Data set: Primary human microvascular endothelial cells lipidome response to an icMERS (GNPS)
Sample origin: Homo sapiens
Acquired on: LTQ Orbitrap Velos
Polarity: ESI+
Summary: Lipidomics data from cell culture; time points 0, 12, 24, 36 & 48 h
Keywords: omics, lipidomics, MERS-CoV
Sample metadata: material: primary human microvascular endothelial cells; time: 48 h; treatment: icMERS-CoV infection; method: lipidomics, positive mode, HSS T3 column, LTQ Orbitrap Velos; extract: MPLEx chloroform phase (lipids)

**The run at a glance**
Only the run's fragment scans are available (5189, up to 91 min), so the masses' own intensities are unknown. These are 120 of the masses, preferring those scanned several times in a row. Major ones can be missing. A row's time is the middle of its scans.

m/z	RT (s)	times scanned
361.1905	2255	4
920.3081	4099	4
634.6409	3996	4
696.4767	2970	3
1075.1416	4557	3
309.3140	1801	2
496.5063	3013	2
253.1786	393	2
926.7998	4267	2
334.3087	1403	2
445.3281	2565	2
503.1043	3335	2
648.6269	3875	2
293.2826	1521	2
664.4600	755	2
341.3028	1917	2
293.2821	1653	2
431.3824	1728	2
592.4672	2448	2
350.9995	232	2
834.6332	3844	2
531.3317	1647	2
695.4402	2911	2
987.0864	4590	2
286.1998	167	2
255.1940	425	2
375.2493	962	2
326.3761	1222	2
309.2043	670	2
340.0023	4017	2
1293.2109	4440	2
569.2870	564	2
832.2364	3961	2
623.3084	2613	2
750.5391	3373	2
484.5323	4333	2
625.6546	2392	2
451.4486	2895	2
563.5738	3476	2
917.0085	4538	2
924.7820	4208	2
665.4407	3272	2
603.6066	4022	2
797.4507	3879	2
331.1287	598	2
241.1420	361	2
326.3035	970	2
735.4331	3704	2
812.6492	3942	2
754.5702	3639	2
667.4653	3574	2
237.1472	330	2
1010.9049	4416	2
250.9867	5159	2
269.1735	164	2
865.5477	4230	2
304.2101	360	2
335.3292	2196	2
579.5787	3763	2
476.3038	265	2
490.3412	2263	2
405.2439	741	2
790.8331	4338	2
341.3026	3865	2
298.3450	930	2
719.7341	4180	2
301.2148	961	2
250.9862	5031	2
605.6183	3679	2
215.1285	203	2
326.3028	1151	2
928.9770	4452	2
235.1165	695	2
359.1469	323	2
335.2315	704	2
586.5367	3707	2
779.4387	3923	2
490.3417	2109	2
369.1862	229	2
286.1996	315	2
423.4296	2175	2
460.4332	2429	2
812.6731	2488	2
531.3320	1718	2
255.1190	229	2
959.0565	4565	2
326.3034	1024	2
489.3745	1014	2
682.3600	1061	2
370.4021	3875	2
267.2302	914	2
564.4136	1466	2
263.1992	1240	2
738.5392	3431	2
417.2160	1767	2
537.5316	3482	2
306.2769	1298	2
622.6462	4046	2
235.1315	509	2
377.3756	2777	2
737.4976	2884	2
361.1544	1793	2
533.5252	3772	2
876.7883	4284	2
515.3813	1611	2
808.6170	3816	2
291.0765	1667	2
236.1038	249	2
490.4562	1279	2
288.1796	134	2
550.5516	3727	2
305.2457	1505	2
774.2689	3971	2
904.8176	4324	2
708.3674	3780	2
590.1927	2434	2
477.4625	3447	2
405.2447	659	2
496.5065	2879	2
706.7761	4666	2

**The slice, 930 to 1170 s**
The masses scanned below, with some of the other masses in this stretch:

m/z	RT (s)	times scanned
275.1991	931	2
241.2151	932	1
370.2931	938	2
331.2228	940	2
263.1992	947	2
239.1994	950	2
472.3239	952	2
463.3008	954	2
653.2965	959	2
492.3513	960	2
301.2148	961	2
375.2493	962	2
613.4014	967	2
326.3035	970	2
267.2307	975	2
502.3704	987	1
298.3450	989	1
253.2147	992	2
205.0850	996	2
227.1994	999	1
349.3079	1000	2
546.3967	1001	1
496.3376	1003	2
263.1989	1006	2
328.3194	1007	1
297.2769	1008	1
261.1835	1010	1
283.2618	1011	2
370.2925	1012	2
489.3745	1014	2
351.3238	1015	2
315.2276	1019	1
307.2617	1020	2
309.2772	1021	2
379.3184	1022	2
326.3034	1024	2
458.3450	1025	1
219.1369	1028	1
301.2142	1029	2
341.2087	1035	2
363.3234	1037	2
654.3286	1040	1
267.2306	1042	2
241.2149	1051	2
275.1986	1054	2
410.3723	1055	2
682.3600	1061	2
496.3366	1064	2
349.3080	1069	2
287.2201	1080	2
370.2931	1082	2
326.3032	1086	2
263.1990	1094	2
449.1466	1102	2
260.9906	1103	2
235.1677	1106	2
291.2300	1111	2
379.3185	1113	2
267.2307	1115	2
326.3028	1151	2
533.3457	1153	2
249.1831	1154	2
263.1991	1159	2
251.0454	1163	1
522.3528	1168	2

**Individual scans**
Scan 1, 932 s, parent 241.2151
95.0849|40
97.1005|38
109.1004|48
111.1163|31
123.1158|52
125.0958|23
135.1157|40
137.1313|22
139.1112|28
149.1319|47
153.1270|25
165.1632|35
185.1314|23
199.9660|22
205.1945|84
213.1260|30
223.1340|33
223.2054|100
Precursor loses H2O to 223.2054, 2 H2O to 205.1945. By mass alone: 165.1632 C12H21+, 153.1270 C10H17O+, 139.1112 C9H15O+, 137.1313 C10H17+, 125.0958 C8H13O+, 123.1158 C9H15+, 111.1163 C8H15+, 109.1004 C8H13+, 97.1005 C7H13+, 95.0849 C7H11+. No formula scored well. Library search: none.

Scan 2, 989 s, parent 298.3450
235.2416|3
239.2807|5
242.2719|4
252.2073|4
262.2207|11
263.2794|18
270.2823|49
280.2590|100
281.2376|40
Tentative composition C20H44N+. A better scan would help confirm this.

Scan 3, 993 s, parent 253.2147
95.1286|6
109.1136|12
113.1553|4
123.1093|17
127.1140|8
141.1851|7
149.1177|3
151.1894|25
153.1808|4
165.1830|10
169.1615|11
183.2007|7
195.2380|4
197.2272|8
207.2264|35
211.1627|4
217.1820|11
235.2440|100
Ion formula C16H29O2+; adduct and structure open. A better scan would help confirm this. Much of the strong signal is not assigned to this ion.

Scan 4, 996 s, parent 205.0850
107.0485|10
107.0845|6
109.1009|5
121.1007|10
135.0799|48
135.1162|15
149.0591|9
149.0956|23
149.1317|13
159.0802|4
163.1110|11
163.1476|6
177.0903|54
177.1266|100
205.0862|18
Tentative composition C12H13O3+.

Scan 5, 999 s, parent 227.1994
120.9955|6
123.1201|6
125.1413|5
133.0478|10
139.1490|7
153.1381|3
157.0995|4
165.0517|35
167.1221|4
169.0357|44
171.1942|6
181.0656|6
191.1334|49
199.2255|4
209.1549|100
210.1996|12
Tentative composition C14H27O2+. A better scan would help confirm this. Much of the strong signal is not assigned to this ion.

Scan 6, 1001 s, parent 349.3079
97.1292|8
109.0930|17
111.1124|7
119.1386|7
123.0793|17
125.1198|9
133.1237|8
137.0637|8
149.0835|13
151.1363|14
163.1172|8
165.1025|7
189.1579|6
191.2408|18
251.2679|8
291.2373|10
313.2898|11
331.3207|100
Ion formula C23H41O2+; adduct and structure open. A better scan would help confirm this. Much of the strong signal is not assigned to this ion.

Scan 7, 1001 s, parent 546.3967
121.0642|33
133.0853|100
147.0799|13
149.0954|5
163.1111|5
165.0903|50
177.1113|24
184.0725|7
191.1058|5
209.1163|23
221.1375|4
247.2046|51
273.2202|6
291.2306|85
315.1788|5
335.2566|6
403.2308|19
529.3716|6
[M+NH4]+ of C29H52O8; a weak lead is CCCCCCCCCc1ccc(OCCOCCOCCOCCOCCOCCOCCO)cc1 or something close to it. (p = 0.51).
Peak assignments: 121.0642: C8H9O+ | 147.0799: C10H11O+ | 149.0954: C10H13O+ | 163.1111: C11H15O+ | 165.0903: C10H13O2+ | 191.1058: C12H15O2+ | 209.1163: C12H17O3+ | 247.2046: C17H27O+ | 273.2202: C19H29O+ | 291.2306: C19H31O2+ | 315.1788: C16H27O6+ | 403.2308: C20H35O8+ (loss of C9H21N) | 529.3716: C29H53O8+ (loss of NH3)
Chance of each structure for C29H52O8 [M+NH4]+: CCCCCCCCCc1ccc(OCCOCCOCCOCCOCCOCCOCCO)cc1 0.21 | CCCCCCC(C)(C)c1ccc(OCCOCCOCCOCCOCCOCCOCCO)cc1 0.17 | something else 0.62

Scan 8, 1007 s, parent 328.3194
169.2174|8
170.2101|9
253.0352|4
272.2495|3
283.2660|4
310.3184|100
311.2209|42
Tentative composition C20H42NO2+. Much of the strong signal is not assigned to this ion.

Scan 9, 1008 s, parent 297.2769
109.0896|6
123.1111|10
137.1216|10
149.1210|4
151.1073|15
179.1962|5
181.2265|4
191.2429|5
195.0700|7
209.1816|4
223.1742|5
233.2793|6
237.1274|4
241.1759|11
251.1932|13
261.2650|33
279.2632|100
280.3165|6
Tentative composition C19H37O2+.

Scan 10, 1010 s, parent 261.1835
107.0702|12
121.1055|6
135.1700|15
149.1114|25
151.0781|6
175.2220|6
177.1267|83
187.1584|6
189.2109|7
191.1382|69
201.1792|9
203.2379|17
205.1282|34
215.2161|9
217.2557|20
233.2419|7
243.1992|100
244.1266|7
Ion formula C17H25O2+; adduct and structure open. A better scan would help confirm this. Much of the strong signal is not assigned to this ion.

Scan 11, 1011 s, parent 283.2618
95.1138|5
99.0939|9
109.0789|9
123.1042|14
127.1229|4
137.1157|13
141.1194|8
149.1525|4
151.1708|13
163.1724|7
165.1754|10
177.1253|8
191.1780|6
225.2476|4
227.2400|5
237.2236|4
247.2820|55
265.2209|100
Ion formula C18H35O2+; adduct and structure open. A better scan would help confirm this. Much of the strong signal is not assigned to this ion.

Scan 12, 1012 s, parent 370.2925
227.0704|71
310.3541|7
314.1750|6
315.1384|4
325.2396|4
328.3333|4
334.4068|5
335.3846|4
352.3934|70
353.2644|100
Ion formula C21H40NO4+; adduct and structure open. A better scan would help confirm this. Much of the strong signal is not assigned to this ion.

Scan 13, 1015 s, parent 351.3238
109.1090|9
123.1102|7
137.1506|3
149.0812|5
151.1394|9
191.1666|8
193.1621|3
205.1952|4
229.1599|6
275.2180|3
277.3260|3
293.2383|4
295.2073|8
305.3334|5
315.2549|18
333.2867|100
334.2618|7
Tentative composition C23H43O2+. A better scan would help confirm this. Much of the strong signal is not assigned to this ion.

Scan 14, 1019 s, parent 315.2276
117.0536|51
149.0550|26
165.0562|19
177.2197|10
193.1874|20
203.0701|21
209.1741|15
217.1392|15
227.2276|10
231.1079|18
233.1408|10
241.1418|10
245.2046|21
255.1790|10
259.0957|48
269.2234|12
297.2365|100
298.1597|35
Precursor loses CH2O2 to 269.2234. By mass alone: 117.0536 C5H9O3+. No formula scored well. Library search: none.

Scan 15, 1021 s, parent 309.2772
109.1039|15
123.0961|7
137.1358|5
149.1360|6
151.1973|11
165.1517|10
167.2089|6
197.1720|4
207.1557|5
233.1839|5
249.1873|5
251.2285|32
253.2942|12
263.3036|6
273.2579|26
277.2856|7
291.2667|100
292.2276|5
A weak lead: FA 20:2, C20H36O2, [M+H]+. (p = 0.56).
Peak assignments: 291.2667: C20H35O+ (loss of H2O)

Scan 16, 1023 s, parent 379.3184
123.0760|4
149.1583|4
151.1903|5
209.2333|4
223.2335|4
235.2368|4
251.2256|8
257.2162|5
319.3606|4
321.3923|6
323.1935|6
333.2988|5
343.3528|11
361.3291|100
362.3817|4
Ion formula C24H43O3+; adduct and structure open. A better scan would help confirm this. Much of the strong signal is not assigned to this ion.

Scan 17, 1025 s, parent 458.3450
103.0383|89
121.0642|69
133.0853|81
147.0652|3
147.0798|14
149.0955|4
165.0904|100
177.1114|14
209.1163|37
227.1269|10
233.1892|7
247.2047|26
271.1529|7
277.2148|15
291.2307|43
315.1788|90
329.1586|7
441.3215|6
[M+NH4]+ of C25H44O6; a weak lead is CCCCCCC(C)(C)c1ccc(OCCOCCOCCOCCOCCO)cc1 or something close to it. (p = 0.51).
Peak assignments: 103.0383: C4H7O3+ | 121.0642: C8H9O+ | 147.0798: C10H11O+ | 149.0955: C10H13O+ | 165.0904: C10H13O2+ | 209.1163: C12H17O3+ | 227.1269: C12H19O4+ | 233.1892: C16H25O+ | 247.2047: C17H27O+ | 271.1529: C14H23O5+ (loss of C11H25NO) | 315.1788: C16H27O6+ (loss of C9H21N)
Chance of each structure for C25H44O6 [M+NH4]+: CCCCCCC(C)(C)c1ccc(OCCOCCOCCOCCOCCO)cc1 0.39 | CCCCCCCCCc1ccc(OCCOCCOCCOCCOCCO)cc1 0.16 | something else 0.45

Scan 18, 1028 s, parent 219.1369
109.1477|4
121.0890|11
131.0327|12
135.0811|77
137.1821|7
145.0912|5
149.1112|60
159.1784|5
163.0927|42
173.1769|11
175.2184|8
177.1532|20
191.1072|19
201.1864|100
Tentative composition C14H19O2+. A better scan would help confirm this. Much of the strong signal is not assigned to this ion.

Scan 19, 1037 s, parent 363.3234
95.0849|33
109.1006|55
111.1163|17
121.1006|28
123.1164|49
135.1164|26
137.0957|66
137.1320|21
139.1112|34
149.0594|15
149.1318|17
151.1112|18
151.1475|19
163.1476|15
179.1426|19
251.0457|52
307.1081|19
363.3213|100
By mass alone: 163.1476 C12H19+, 151.1475 C11H19+, 151.1112 C10H15O+, 149.1318 C11H17+, 139.1112 C9H15O+, 137.1320 C10H17+, 137.0957 C9H13O+, 135.1164 C10H15+, 123.1164 C9H15+, 121.1006 C9H13+, 111.1163 C8H15+, 109.1006 C8H13+, 95.0849 C7H11+. No formula scored well. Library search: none.

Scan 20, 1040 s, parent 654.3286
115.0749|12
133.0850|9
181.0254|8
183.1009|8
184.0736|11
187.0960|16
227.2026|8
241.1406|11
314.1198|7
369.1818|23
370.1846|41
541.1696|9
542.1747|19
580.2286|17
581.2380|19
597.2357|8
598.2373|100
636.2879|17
By mass alone: 115.0749 C6H11O2+. No formula scored well. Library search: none.

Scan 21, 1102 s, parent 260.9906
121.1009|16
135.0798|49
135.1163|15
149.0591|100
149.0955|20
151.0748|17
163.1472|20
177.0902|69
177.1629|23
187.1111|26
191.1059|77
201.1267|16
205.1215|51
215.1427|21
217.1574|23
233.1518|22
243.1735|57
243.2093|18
No formula scored well. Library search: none.

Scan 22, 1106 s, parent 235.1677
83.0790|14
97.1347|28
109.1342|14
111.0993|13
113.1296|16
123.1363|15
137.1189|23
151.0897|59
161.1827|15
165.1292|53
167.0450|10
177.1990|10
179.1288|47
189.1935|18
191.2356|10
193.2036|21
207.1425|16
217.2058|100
Ion formula C15H23O2+; adduct and structure open. A better scan would help confirm this. Much of the strong signal is not assigned to this ion.

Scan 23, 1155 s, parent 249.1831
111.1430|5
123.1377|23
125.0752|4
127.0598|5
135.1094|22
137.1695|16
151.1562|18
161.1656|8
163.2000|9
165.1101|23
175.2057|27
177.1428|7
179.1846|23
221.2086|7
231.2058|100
Ion formula C16H25O2+; adduct and structure open. A better scan would help confirm this. Much of the strong signal is not assigned to this ion.

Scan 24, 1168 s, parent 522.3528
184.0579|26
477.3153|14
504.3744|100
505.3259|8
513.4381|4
Ion formula C26H53NO7P+; adduct and structure open. A better scan would help confirm this. Much of the strong signal is not assigned to this ion.

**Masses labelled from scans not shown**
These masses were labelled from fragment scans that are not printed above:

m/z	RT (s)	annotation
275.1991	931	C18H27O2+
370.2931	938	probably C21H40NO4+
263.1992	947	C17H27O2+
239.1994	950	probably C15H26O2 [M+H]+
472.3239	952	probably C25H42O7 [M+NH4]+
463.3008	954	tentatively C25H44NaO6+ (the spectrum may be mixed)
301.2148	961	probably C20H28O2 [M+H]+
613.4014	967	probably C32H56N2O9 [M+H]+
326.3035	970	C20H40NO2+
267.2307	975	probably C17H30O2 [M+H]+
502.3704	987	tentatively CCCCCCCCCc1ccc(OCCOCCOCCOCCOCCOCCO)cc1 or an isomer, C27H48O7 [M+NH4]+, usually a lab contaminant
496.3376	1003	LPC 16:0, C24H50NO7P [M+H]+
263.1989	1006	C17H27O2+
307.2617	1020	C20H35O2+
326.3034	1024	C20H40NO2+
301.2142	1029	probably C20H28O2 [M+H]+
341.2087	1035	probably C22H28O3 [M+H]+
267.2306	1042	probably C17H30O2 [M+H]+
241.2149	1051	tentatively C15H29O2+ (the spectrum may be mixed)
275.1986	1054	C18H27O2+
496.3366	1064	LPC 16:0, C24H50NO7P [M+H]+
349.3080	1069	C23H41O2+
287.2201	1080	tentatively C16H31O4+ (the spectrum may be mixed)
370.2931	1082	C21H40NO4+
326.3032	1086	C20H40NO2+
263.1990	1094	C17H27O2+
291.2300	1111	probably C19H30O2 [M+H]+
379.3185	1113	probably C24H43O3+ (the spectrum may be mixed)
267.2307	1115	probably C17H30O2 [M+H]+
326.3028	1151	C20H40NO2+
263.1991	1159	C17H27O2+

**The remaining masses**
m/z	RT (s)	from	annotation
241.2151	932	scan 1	unassigned
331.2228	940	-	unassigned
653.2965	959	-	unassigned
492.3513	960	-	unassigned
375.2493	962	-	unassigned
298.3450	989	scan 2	tentatively C20H44N+
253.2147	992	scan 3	probably C16H29O2+ (the spectrum may be mixed)
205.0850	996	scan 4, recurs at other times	tentatively C12H13O3+ (perhaps background, or a peak's tail)
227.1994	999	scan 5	tentatively C14H27O2+ (the spectrum may be mixed)
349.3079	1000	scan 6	probably C23H41O2+ (the spectrum may be mixed)
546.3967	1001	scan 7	tentatively CCCCCCCCCc1ccc(OCCOCCOCCOCCOCCOCCOCCO)cc1 or an isomer, C29H52O8 [M+NH4]+, usually a lab contaminant
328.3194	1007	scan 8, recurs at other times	tentatively C20H42NO2+ (the spectrum may be mixed) (perhaps background, or a peak's tail)
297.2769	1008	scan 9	tentatively C19H37O2+
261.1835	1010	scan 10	probably C17H25O2+ (the spectrum may be mixed)
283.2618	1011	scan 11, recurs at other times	probably C18H35O2+ (the spectrum may be mixed) (perhaps background, or a peak's tail)
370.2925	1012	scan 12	probably C21H40NO4+ (the spectrum may be mixed)
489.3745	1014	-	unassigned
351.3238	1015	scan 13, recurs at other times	tentatively C23H43O2+ (the spectrum may be mixed) (perhaps background, or a peak's tail)
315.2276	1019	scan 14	unassigned
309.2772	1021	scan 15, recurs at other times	tentatively FA 20:2, C20H36O2 [M+H]+ (perhaps background, or a peak's tail)
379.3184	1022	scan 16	probably C24H43O3+ (the spectrum may be mixed)
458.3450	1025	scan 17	tentatively CCCCCCC(C)(C)c1ccc(OCCOCCOCCOCCOCCO)cc1 or an isomer, C25H44O6 [M+NH4]+, usually a lab contaminant
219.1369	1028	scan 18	tentatively C14H19O2+ (the spectrum may be mixed)
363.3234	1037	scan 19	unassigned
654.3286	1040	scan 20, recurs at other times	unassigned (perhaps background, or a peak's tail)
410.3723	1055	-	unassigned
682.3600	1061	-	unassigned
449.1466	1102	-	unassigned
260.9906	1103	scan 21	unassigned
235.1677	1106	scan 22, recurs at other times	probably C15H23O2+ (the spectrum may be mixed) (perhaps background, or a peak's tail)
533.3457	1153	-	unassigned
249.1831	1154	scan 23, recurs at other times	probably C16H25O2+ (the spectrum may be mixed) (perhaps background, or a peak's tail)
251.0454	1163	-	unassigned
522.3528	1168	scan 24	probably C26H53NO7P+ (the spectrum may be mixed)